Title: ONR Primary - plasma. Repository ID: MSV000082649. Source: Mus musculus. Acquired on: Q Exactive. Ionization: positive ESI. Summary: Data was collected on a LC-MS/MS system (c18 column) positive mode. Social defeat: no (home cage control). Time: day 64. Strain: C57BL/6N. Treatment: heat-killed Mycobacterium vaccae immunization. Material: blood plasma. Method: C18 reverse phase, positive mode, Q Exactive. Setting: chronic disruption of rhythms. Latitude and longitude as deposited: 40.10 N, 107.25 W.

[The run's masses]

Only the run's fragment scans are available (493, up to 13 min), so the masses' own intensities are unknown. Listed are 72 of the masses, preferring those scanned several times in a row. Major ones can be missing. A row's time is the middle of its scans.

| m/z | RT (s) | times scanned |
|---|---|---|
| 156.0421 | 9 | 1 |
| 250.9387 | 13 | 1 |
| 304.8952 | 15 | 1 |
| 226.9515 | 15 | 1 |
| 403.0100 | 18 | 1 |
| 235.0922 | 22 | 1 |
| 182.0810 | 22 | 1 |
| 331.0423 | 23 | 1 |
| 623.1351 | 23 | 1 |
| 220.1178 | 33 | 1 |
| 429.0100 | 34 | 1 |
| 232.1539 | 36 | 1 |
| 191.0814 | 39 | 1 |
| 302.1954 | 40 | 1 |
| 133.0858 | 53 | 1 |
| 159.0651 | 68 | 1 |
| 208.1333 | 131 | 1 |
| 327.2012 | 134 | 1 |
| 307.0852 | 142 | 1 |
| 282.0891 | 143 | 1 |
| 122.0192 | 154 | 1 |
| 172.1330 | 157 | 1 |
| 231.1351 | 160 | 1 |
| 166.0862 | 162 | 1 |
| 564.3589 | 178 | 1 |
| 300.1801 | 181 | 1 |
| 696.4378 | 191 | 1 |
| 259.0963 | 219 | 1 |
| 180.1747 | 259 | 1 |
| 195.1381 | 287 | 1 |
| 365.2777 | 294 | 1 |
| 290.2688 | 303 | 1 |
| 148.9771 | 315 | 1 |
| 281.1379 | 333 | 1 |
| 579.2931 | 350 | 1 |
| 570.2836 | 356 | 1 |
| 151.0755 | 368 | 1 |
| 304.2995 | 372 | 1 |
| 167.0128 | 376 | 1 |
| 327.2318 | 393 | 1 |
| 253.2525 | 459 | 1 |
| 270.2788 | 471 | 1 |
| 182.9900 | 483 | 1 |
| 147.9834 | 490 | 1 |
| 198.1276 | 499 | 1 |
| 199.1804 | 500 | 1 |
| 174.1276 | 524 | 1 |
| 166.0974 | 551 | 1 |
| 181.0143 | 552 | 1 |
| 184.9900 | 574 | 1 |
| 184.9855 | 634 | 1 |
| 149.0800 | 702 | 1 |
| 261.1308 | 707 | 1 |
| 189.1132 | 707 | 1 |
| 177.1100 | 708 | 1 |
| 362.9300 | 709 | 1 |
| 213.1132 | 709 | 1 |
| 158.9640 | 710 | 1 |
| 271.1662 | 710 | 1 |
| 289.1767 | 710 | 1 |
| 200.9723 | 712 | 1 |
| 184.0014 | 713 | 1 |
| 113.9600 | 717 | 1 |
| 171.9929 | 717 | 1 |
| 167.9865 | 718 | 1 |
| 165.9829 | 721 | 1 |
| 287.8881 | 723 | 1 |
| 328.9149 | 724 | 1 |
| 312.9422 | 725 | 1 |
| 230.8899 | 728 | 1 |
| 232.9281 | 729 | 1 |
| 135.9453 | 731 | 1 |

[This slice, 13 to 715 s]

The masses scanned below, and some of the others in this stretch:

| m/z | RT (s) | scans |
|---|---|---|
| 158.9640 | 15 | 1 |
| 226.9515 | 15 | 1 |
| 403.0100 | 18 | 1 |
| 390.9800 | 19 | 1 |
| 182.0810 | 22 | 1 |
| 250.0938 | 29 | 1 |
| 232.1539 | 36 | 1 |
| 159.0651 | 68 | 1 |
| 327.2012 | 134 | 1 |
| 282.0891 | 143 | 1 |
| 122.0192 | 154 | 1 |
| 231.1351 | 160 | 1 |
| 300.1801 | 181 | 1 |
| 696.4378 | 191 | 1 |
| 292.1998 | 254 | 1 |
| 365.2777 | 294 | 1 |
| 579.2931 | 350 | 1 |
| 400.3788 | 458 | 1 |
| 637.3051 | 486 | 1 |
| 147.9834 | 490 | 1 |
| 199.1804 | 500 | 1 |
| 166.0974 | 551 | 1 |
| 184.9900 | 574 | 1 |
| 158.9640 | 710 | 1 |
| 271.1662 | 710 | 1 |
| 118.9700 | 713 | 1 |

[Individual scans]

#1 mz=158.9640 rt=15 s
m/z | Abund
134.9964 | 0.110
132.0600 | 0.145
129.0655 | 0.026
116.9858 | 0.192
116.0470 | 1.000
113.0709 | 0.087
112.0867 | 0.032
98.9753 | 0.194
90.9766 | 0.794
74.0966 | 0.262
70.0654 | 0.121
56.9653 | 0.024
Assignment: No confident formula. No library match.

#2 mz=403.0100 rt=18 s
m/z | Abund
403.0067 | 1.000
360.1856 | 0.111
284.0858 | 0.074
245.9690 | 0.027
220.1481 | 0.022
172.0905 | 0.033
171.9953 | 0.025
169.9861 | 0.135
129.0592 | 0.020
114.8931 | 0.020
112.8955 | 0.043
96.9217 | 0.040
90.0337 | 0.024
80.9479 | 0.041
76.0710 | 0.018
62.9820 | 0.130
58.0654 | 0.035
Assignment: Fragments with one fitting formula: 90.0337 C6H4N+, 58.0654 C3H8N+. No confident formula. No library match.

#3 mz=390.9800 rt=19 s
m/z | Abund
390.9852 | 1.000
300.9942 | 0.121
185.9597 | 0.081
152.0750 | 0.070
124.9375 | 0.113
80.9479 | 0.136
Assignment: Likely inorganic or metal-containing ion.

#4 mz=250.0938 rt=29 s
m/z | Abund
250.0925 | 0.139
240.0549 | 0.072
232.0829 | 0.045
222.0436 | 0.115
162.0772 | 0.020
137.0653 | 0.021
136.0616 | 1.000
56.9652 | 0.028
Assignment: Ion formula C10H12N5O3+; adduct and structure open.
Fragment ions: m/z 136.0616 C5H6N5+ (loss of C5H6O3); m/z 232.0829 C10H10N5O2+ (loss of H2O); m/z 250.0925 precursor

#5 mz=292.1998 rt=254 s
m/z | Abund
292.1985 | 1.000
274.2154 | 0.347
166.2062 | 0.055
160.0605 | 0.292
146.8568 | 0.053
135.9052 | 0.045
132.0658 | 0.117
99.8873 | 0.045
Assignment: No confident formula. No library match.

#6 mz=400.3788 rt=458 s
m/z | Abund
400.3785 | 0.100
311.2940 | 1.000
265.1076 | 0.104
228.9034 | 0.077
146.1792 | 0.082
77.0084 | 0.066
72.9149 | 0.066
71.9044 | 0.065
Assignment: Tentative composition C24H50NO3+.
Fragment ions: m/z 311.2940 C20H39O2+ (loss of C4H11NO); m/z 400.3785 precursor

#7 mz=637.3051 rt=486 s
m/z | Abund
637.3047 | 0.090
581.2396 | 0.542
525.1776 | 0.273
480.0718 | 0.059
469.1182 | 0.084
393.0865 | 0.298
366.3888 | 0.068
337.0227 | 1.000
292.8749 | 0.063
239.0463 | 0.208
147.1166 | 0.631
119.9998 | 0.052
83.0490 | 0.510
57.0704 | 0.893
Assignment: [M+H]+ of C33H50O8P2; best candidate, uncertain: CC(C)(C)c1ccc(OP2(=O)OCC3(CO2)COP(=O)(Oc2ccc(C(C)(C)C)cc2C(C)(C)C)OC3)c(C(C)(C)C)c1.
Fragment ions: m/z 57.0704 C4H9+; m/z 83.0490 C5H7O+; m/z 147.1166 C11H15+; m/z 239.0463 C11H12O4P+; m/z 337.0227 C11H15O8P2+; m/z 393.0865 C15H23O8P2+; m/z 469.1182 C21H27O8P2+ (loss of C12H24); m/z 637.3047 precursor
Possible structures for C33H50O8P2 [M+H]+ (probability): CC(C)(C)c1ccc(OP2(=O)OCC3(CO2)COP(=O)(Oc2ccc(C(C)(C)C)cc2C(C)(C)C)OC3)c(C(C)(C)C)c1, p=0.64; not listed, p=0.36

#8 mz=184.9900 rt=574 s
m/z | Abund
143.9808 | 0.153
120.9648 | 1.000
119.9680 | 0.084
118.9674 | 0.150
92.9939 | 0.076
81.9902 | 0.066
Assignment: Likely inorganic or metal-containing ion.

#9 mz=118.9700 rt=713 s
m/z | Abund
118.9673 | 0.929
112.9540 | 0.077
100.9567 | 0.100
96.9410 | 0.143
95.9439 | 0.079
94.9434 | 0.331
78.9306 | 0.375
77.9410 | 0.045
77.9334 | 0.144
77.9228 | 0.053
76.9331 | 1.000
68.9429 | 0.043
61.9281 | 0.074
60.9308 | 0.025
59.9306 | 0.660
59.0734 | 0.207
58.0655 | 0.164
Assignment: Likely inorganic or metal-containing ion.

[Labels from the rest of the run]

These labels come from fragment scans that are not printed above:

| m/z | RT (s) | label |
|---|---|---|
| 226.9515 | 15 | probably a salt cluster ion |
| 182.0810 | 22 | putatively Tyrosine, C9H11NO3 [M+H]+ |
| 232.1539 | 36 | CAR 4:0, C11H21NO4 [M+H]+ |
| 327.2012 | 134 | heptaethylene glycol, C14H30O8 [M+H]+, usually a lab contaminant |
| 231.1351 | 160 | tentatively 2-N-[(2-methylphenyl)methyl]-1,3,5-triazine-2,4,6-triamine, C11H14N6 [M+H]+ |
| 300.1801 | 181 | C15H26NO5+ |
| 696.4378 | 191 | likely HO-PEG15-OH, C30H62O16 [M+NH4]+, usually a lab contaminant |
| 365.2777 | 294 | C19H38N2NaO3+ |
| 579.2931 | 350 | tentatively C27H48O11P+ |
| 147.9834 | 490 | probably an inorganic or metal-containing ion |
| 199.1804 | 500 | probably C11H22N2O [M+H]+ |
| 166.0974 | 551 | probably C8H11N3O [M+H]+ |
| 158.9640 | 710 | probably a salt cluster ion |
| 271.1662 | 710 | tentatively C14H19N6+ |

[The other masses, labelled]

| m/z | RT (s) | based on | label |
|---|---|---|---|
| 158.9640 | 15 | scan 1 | unassigned |
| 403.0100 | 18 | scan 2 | unassigned |
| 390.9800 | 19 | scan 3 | probably an inorganic or metal-containing ion |
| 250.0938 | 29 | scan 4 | C10H12N5O3+ |
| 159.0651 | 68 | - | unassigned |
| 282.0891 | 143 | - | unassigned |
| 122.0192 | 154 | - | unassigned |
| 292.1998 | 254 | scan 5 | unassigned |
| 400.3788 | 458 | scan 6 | tentatively C24H50NO3+ |
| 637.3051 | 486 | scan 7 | tentatively CC(C)(C)c1ccc(OP2(=O)OCC3(CO2)COP(=O)(Oc2ccc(C(C)(C)C)cc2C(C)(C)C)OC3)c(C(C)(C)C)c1, C33H50O8P2 [M+H]+, usually a lab contaminant |
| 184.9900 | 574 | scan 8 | probably an inorganic or metal-containing ion |
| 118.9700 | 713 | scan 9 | probably an inorganic or metal-containing ion |